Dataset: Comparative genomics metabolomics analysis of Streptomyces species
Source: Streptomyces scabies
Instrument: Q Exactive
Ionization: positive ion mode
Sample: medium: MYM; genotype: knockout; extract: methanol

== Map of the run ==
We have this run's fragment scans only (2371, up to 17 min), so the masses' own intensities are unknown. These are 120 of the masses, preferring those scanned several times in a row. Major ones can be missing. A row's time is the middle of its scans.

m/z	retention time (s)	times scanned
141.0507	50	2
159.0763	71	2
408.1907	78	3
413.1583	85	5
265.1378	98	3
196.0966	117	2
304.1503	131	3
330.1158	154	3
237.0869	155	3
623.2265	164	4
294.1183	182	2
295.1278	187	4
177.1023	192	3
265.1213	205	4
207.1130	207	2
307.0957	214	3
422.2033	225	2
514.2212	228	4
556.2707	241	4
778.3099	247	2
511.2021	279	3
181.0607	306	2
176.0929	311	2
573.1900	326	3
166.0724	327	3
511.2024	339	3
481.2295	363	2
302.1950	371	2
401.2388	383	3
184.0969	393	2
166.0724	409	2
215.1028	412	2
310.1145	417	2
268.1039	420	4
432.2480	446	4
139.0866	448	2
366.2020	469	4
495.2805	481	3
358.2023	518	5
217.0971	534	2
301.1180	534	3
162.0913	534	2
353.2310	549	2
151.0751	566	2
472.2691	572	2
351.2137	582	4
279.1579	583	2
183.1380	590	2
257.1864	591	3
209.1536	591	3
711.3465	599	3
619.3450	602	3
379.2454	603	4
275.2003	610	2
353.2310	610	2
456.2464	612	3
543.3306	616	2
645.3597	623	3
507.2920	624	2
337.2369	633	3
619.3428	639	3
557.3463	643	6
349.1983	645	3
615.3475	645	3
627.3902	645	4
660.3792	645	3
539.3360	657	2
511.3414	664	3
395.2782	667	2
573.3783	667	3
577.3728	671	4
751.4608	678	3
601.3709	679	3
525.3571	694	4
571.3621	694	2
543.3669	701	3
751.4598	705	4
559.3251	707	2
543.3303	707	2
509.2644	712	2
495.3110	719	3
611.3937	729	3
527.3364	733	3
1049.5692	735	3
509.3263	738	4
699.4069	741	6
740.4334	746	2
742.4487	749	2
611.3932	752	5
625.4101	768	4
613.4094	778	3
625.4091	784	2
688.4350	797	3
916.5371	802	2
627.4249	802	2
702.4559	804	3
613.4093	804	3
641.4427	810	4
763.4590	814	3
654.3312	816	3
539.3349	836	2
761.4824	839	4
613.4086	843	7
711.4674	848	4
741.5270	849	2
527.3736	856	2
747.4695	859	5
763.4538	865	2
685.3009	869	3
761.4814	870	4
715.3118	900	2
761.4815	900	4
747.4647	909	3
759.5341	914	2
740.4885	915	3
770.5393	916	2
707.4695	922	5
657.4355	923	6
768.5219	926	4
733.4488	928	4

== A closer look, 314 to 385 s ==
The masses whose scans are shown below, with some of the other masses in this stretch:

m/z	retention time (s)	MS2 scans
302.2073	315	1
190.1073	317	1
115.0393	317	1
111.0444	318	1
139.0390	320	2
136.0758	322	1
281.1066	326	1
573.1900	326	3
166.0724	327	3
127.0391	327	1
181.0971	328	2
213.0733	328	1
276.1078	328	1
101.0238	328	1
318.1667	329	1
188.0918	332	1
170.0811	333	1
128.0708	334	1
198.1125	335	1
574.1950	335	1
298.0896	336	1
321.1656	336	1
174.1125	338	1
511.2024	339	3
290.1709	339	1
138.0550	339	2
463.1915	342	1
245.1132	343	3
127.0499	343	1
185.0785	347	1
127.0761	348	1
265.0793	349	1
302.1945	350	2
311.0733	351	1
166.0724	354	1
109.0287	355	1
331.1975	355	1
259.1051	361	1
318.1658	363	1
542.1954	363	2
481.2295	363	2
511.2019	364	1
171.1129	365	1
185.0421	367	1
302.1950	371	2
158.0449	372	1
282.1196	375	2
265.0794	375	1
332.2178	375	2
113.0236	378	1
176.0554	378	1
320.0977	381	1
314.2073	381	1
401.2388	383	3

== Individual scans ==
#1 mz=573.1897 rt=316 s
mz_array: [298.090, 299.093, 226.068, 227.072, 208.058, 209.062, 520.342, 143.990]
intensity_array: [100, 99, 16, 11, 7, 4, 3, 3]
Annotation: Best ion formula, uncertain: C22H34N2NaO14+. Another ion of the same compound would help confirm this.
Peak assignments:
208.058: C8H11NNaO4+
226.068: C8H13NNaO5+
298.090: C11H17NNaO7+
299.093: C17H15O5+

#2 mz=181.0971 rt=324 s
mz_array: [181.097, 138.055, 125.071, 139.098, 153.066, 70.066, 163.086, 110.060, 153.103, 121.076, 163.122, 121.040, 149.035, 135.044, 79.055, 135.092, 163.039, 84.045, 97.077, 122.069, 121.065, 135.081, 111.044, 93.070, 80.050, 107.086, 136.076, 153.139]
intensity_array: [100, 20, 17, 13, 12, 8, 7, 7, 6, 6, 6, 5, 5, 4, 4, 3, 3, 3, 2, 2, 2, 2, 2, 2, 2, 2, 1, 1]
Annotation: Ion formula C9H13N2O2+; adduct and structure open.
Peak assignments:
70.066: C4H8N+
79.055: C6H7+
80.050: C5H6N+
84.045: C4H6NO+ loss of C5H7NO
93.070: C7H9+ loss of C2H4N2O2
97.077: C5H9N2+ loss of C4H4O2
107.086: C8H11+ loss of CH2N2O2
110.060: C6H8NO+ loss of C3H5NO
111.044: C6H7O2+ loss of C3H6N2
121.040: C6H5N2O+ loss of C3H8O
121.065: C8H9O+ loss of CH4N2O
121.076: C7H9N2+ loss of C2H4O2
125.071: C6H9N2O+ loss of C3H4O
135.044: C8H7O2+ loss of CH6N2
135.092: C8H11N2+ loss of CH2O2
136.076: C8H10NO+ loss of CH3NO
138.055: C7H8NO2+ loss of C2H5N
153.066: C7H9N2O2+ loss of C2H4
153.103: C8H13N2O+ loss of CO
163.086: C9H11N2O+ loss of H2O
181.097: C9H13N2O2+ precursor

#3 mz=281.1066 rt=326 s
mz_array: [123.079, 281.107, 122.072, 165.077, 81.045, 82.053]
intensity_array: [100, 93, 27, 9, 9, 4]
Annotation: Tentatively Cc1ncc(Cn2c(C)c(CCO)sc2=O)c(N)n1 (C12H16N4O2S, [M+H]+).
Peak assignments:
81.045: C4H5N2+
122.072: C6H8N3+
123.079: C6H9N3+•
165.077: C7H9N4O+
281.107: C12H17N4O2S+ precursor
Candidates for C12H16N4O2S [M+H]+, with the chance of each:
Cc1ncc(Cn2c(C)c(CCO)sc2=O)c(N)n1 (0.66)
other (0.34)

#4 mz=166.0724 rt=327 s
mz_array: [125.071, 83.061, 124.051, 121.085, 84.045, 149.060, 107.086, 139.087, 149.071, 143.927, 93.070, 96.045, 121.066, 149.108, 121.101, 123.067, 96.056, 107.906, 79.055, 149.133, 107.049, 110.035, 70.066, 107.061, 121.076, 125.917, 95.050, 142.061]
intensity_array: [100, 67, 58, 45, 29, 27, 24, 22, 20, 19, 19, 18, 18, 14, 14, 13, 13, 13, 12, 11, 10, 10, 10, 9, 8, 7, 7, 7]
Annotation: Best ion formula, uncertain: C6H8N5O+. A better scan would help confirm this. Some main peaks are unassigned, so the spectrum may be mixed.

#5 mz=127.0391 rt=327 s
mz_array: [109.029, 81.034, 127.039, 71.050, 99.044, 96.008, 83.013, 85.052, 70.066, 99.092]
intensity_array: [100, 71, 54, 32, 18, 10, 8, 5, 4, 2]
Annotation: Ion formula C6H7O3+; adduct and structure open. May be an in-source fragment.
Peak assignments:
71.050: C4H7O+ loss of C2O2
81.034: C5H5O+ loss of CH2O2
83.013: C4H3O2+ loss of C2H4O
99.044: C5H7O2+ loss of CO
109.029: C6H5O2+ loss of H2O
127.039: C6H7O3+ precursor

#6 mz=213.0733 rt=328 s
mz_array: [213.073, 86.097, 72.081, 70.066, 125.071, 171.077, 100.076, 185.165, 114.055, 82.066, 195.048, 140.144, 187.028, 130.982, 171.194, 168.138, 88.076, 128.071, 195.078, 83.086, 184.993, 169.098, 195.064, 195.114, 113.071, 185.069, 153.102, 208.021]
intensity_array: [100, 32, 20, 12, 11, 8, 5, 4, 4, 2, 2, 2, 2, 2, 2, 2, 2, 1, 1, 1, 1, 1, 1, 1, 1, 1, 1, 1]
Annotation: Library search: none. No confident formula. Small ions: 171.077 C7H11N2O3+.

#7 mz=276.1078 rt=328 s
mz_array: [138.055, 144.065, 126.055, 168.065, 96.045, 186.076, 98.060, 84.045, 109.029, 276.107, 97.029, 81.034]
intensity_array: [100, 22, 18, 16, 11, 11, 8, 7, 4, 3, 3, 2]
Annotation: Ion formula C11H18NO7+; adduct and structure open. Likely class: Organooxygen compounds.
Peak assignments:
84.045: C4H6NO+
96.045: C5H6NO+
98.060: C5H8NO+
109.029: C6H5O2+
126.055: C6H8NO2+
138.055: C7H8NO2+
144.065: C6H10NO3+
168.065: C8H10NO3+
186.076: C8H12NO4+ loss of C3H6O3
276.107: C11H18NO7+ precursor

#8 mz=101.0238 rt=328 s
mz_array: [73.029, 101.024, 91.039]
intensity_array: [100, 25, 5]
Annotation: Best ion formula, uncertain: C4H5O3+. May be an in-source fragment.
Peak assignments:
73.029: C3H5O2+ loss of CO
101.024: C4H5O3+ precursor

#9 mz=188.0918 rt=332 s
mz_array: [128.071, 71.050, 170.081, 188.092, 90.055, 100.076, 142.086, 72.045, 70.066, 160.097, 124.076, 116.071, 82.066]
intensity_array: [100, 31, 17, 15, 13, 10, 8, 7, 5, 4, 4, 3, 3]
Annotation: Ion C8H14NO4+, likely [M+H]+ of C8H13NO4; structure open.
Peak assignments:
70.066: C4H8N+
71.050: C4H7O+
72.045: C3H6NO+
90.055: C3H8NO2+ loss of C5H6O2
100.076: C5H10NO+ loss of C3H4O3
128.071: C6H10NO2+ loss of C2H4O2
142.086: C7H12NO2+ loss of CH2O2
160.097: C7H14NO3+ loss of CO
170.081: C8H12NO3+ loss of H2O
188.092: C8H14NO4+ precursor

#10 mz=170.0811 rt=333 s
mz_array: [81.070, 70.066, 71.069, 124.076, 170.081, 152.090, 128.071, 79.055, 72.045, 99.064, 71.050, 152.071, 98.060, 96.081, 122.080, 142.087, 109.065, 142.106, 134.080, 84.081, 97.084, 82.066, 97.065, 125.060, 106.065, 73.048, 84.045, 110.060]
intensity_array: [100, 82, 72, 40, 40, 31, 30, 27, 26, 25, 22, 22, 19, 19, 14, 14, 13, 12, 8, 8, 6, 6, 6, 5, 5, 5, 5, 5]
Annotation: Ion formula C8H12NO3+; adduct and structure open.
Peak assignments:
70.066: C4H8N+
71.050: C4H7O+ loss of C4H5NO2
72.045: C3H6NO+ loss of C5H6O2
79.055: C6H7+ loss of C2H5NO3
81.070: C6H9+ loss of C2H3NO3
82.066: C5H8N+ loss of C3H4O3
84.045: C4H6NO+ loss of C4H6O2
84.081: C5H10N+ loss of C3H2O3
96.081: C6H10N+ loss of C2H2O3
97.065: C6H9O+ loss of C2H3NO2
98.060: C5H8NO+ loss of C3H4O2
106.065: C7H8N+ loss of CH2O2 + H2O
109.065: C7H9O+ loss of CH3NO2
110.060: C6H8NO+ loss of C2H4O2
124.076: C7H10NO+ loss of CH2O2
125.060: C7H9O2+ loss of CH3NO
128.071: C6H10NO2+ loss of C2H2O
142.087: C7H12NO2+ loss of CO
152.071: C8H10NO2+ loss of H2O
170.081: C8H12NO3+ precursor

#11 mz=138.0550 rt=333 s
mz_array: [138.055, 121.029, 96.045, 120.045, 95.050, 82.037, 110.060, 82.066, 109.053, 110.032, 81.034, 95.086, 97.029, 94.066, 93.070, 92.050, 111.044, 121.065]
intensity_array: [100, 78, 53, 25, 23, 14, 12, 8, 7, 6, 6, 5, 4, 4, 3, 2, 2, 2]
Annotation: Ion formula C7H8NO2+; adduct and structure open.
Peak assignments:
81.034: C5H5O+ loss of C2H3NO
82.066: C5H8N+ loss of C2O2
94.066: C6H8N+ loss of CO2
95.050: C6H7O+ loss of HNCO
96.045: C5H6NO+ loss of C2H2O
97.029: C5H5O2+ loss of C2H3N
110.060: C6H8NO+ loss of CO
120.045: C7H6NO+ loss of H2O
121.029: C7H5O2+ loss of NH3
138.055: C7H8NO2+ precursor

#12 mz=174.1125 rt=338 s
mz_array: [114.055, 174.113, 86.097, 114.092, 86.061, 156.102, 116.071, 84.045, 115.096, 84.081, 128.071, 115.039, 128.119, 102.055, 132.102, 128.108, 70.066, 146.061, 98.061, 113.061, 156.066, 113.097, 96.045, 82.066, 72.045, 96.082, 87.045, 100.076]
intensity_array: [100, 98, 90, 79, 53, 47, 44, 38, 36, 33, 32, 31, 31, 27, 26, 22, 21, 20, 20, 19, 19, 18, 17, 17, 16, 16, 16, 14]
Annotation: Ion C8H16NO3+, likely [M+H]+ of C8H15NO3; structure open.
Peak assignments:
70.066: C4H8N+
72.045: C3H6NO+
82.066: C5H8N+ loss of C3H8O3
84.045: C4H6NO+ loss of C4H10O2
84.081: C5H10N+ loss of C3H6O3
86.061: C4H8NO+ loss of C4H8O2
86.097: C5H12N+ loss of C3H4O3
87.045: C4H7O2+ loss of C4H9NO
96.045: C5H6NO+
96.082: C6H10N+ loss of C2H6O3
98.061: C5H8NO+ loss of C3H8O2
100.076: C5H10NO+ loss of C3H6O2
102.055: C4H8NO2+ loss of C4H8O
113.061: C6H9O2+ loss of C2H7NO
113.097: C7H13O+ loss of CH3NO2
114.055: C5H8NO2+ loss of C3H8O
114.092: C6H12NO+ loss of C2H4O2
115.039: C5H7O3+ loss of C3H9N
116.071: C5H10NO2+ loss of C3H6O
128.071: C6H10NO2+ loss of C2H6O
128.108: C7H14NO+ loss of CH2O2
132.102: C6H14NO2+ loss of C2H2O
156.102: C8H14NO2+ loss of H2O
174.113: C8H16NO3+ precursor
Candidates for C8H15NO3 [M+H]+, with the chance of each:
CC(=O)CC(C)NC(C)C(=O)O (0.32)
N-acetyl-l-leucine, CC(=O)NC(CC(C)C)C(=O)O (0.07)
other (0.61)

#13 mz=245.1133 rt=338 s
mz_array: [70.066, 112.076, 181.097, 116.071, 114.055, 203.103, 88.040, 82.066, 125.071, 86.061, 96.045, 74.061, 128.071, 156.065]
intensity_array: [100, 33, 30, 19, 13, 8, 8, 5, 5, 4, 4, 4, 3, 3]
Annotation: Ion formula C10H17N2O5+; adduct and structure open. Likely class: Carboxylic acids and derivatives.
Peak assignments:
70.066: C4H8N+
82.066: C5H8N+
86.061: C4H8NO+
88.040: C3H6NO2+
96.045: C5H6NO+
112.076: C6H10NO+
114.055: C5H8NO2+
116.071: C5H10NO2+
125.071: C6H9N2O+
181.097: C9H13N2O2+ loss of CH2O2 + H2O
203.103: C8H15N2O4+ loss of C2H2O

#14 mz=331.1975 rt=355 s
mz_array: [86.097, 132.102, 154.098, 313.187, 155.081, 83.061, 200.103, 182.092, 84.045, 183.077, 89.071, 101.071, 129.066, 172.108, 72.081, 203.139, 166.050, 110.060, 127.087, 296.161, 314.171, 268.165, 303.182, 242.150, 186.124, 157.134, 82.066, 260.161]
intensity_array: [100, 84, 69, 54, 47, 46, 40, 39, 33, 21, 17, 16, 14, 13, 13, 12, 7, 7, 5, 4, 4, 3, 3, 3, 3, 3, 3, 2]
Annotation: Ion C14H27N4O5+, likely [M+H]+ of C14H26N4O5; structure open.
Peak assignments:
72.081: C4H10N+
83.061: C4H7N2+
84.045: C4H6NO+
86.097: C5H12N+
89.071: C3H9N2O+
101.071: C4H9N2O+
110.060: C6H8NO+
127.087: C6H11N2O+
129.066: C5H9N2O2+
132.102: C6H14NO2+
154.098: C7H12N3O+
155.081: C7H11N2O2+
166.050: C8H8NO3+
172.108: C7H14N3O2+
182.092: C8H12N3O2+
183.077: C8H11N2O3+
200.103: C8H14N3O3+
203.139: C9H19N2O3+
296.161: C14H22N3O4+ loss of H2O + NH3
313.187: C14H25N4O4+ loss of H2O
314.171: C14H24N3O5+ loss of NH3
Candidates for C14H26N4O5 [M+H]+, with the chance of each:
Asn-Val-Val, CC(C)C(NC(=O)C(NC(=O)C(N)CC(N)=O)C(C)C)C(=O)O (0.34)
Gln-Ala-Leu, CC(C)CC(NC(=O)C(C)NC(=O)C(N)CCC(N)=O)C(=O)O (0.04)
other (0.62)

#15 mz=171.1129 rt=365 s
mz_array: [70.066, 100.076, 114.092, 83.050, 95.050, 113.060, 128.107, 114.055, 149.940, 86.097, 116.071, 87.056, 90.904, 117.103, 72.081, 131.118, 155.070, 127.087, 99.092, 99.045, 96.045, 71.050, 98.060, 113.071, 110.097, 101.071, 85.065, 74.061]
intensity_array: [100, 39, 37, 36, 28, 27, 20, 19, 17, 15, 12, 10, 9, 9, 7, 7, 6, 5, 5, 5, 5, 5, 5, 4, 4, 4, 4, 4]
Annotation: Ion C8H15N2O2+, likely [M+H]+ of C8H14N2O2; structure open.
Peak assignments:
70.066: C4H8N+
71.050: C4H7O+
72.081: C4H10N+ loss of C4H5NO2
83.050: C5H7O+ loss of C3H8N2O
86.097: C5H12N+ loss of C3H3NO2
87.056: C3H7N2O+ loss of C5H8O
95.050: C6H7O+ loss of C2H8N2O
96.045: C5H6NO+ loss of C3H9NO
98.060: C5H8NO+ loss of C3H7NO
99.045: C5H7O2+ loss of C3H8N2
99.092: C5H11N2+ loss of C3H4O2
100.076: C5H10NO+ loss of C3H5NO
101.071: C4H9N2O+ loss of C4H6O
110.097: C7H12N+ loss of CH3NO2
113.060: C6H9O2+ loss of C2H6N2
113.071: C5H9N2O+ loss of C3H6O
114.055: C5H8NO2+ loss of C3H7N
114.092: C6H12NO+ loss of C2H3NO
116.071: C5H10NO2+ loss of C3H5N
117.103: C5H13N2O+ loss of C3H2O
127.087: C6H11N2O+ loss of C2H4O
128.107: C7H14NO+ loss of HNCO

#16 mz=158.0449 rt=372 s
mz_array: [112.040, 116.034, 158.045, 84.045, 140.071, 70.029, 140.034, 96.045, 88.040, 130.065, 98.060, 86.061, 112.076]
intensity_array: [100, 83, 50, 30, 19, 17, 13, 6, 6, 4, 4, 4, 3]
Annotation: Ion formula C6H8NO4+; adduct and structure open.
Peak assignments:
70.029: C3H4NO+ loss of C3H4O3
84.045: C4H6NO+ loss of C2H2O3
88.040: C3H6NO2+ loss of C3H2O2
96.045: C5H6NO+ loss of CH2O3
112.040: C5H6NO2+ loss of CH2O2
116.034: C4H6NO3+ loss of C2H2O
140.034: C6H6NO3+ loss of H2O
158.045: C6H8NO4+ precursor
Candidates, with the chance of each:
3-hydroxy-2-(2-oxopropanoylamino)propanoic acid, CC(=O)C(=O)NC(CO)C(=O)O as [M+H-H2O]+ (0.08)
2-(ethynylamino)butanedioic acid, C#CNC(CC(=O)O)C(=O)O as [M+H]+ (0.08)
Clavam-2-carboxylate, O=C(O)C1CN2C(=O)CC2O1 as [M+H]+ (0.04)
other (0.80)

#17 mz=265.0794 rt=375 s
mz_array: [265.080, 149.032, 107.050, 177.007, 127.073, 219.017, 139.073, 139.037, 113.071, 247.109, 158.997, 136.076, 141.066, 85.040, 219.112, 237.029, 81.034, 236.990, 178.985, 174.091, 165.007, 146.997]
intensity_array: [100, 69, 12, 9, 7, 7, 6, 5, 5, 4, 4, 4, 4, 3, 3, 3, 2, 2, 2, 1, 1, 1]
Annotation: Ion C10H14N2NaO5+, likely [M+Na]+ of C10H14N2O5; structure open.
Peak assignments:
85.040: C3H5N2O+
107.050: C7H7O+
113.071: C5H9N2O+
136.076: C8H10NO+
139.037: C5H8NaO3+
139.073: C6H12NaO2+
141.066: C6H9N2O2+
149.032: C5H6N2NaO2+
265.080: C10H14N2NaO5+ precursor
Candidates for C10H14N2O5 [M+Na]+, with the chance of each:
Thymidine, Cc1cn(C2CC(O)C(CO)O2)c(=O)[nH]c1=O (0.13)
other (0.87)

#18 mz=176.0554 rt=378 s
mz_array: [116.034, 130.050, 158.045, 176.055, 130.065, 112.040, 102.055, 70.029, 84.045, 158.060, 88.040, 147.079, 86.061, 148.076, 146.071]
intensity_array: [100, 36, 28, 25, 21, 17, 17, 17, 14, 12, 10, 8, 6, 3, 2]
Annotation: Ion formula C6H10NO5+; adduct and structure open. Likely class: Carboxylic acids and derivatives.
Peak assignments:
70.029: C3H4NO+
84.045: C4H6NO+ loss of C2H4O4
86.061: C4H8NO+ loss of C2H2O4
88.040: C3H6NO2+ loss of C3H4O3
102.055: C4H8NO2+ loss of C2H2O3
112.040: C5H6NO2+ loss of CH2O2 + H2O
116.034: C4H6NO3+ loss of C2H4O2
130.050: C5H8NO3+ loss of CH2O2
158.045: C6H8NO4+ loss of H2O
176.055: C6H10NO5+ precursor

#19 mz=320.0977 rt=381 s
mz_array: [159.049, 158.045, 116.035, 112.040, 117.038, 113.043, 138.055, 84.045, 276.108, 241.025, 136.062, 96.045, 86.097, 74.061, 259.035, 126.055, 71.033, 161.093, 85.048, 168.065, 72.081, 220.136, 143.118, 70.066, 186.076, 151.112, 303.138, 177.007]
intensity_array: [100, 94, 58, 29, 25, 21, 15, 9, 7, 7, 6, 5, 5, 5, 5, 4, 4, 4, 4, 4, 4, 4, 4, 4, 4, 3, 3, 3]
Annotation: Ion C12H18NO9+, likely [M+H]+ of C12H17NO9; structure open.
Peak assignments:
72.081: C4H10N+
74.061: C3H8NO+
84.045: C4H6NO+
86.097: C5H12N+
96.045: C5H6NO+
112.040: C5H6NO2+
116.035: C4H6NO3+
126.055: C6H8NO2+
138.055: C7H8NO2+
158.045: C6H8NO4+
168.065: C8H10NO3+
276.108: C11H18NO7+ loss of CO2

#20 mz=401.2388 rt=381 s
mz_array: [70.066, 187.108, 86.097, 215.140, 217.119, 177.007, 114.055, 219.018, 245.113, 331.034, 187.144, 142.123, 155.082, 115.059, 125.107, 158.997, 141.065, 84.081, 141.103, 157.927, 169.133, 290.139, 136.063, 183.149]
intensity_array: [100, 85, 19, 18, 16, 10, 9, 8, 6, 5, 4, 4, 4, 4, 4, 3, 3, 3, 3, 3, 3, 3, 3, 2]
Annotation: Ion C18H33N4O6+, likely [M+H]+ of C18H32N4O6; structure open. Likely class: Polypeptides.
Peak assignments:
70.066: C4H8N+
86.097: C5H12N+
114.055: C5H8NO2+
142.123: C8H16NO+
187.108: C8H15N2O3+
187.144: C9H19N2O2+
215.140: C10H19N2O3+
217.119: C9H17N2O4+
245.113: C10H17N2O5+
Candidates for C18H32N4O6 [M+H]+, with the chance of each:
CC(C)CC(N)C(=O)NC(C(=O)N1CCCC1C(=O)NC(C)C(=O)O)C(C)O (in silico) (0.07)
CCC(C)C(N)C(=O)NC(C(=O)N1CCCC1C(=O)NC(C)C(=O)O)C(C)O (in silico) (0.03)
other (0.90)

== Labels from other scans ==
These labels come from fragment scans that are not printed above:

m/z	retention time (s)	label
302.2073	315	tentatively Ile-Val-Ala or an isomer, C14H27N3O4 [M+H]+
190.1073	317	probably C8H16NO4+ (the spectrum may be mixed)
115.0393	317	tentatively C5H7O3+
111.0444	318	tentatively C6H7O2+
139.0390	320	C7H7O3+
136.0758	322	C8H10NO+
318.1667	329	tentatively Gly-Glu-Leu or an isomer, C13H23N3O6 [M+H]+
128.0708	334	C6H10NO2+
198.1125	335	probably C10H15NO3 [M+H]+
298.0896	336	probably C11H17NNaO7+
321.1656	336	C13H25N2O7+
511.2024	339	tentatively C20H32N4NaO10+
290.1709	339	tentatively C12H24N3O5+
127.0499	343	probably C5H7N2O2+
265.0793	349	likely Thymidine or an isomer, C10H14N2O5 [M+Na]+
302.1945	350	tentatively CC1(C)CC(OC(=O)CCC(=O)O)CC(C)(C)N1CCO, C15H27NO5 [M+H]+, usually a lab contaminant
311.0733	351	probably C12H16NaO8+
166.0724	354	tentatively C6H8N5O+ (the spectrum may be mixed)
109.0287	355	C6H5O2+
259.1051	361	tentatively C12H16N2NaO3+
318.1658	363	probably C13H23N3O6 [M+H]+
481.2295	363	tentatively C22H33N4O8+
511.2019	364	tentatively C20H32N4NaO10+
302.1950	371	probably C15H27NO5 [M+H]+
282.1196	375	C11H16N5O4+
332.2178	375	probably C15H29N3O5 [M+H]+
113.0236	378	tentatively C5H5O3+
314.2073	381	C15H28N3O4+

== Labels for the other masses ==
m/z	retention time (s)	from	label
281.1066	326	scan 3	tentatively Cc1ncc(Cn2c(C)c(CCO)sc2=O)c(N)n1, C12H16N4O2S [M+H]+
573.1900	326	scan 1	tentatively C22H34N2NaO14+
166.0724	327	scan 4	tentatively C6H8N5O+ (the spectrum may be mixed)
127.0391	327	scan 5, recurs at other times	C6H7O3+ (perhaps background, or a peak's tail)
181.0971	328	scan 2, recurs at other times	C9H13N2O2+ (perhaps background, or a peak's tail)
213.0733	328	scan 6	unknown
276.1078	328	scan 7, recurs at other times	C11H18NO7+ (perhaps background, or a peak's tail)
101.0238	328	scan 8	tentatively C4H5O3+
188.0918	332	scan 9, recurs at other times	probably C8H13NO4 [M+H]+ (perhaps background, or a peak's tail)
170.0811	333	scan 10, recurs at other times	C8H12NO3+ (perhaps background, or a peak's tail)
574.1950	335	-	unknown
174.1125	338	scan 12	probably C8H15NO3 [M+H]+
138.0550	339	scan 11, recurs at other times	C7H8NO2+ (perhaps background, or a peak's tail)
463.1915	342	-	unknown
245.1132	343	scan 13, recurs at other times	C10H17N2O5+ (perhaps background, or a peak's tail)
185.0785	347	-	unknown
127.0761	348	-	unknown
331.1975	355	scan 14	probably C14H26N4O5 [M+H]+
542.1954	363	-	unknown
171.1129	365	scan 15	probably C8H14N2O2 [M+H]+
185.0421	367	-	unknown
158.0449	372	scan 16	C6H8NO4+
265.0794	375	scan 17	probably C10H14N2O5 [M+Na]+
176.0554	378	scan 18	C6H10NO5+
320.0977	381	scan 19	probably C12H17NO9 [M+H]+
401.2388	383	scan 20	probably C18H32N4O6 [M+H]+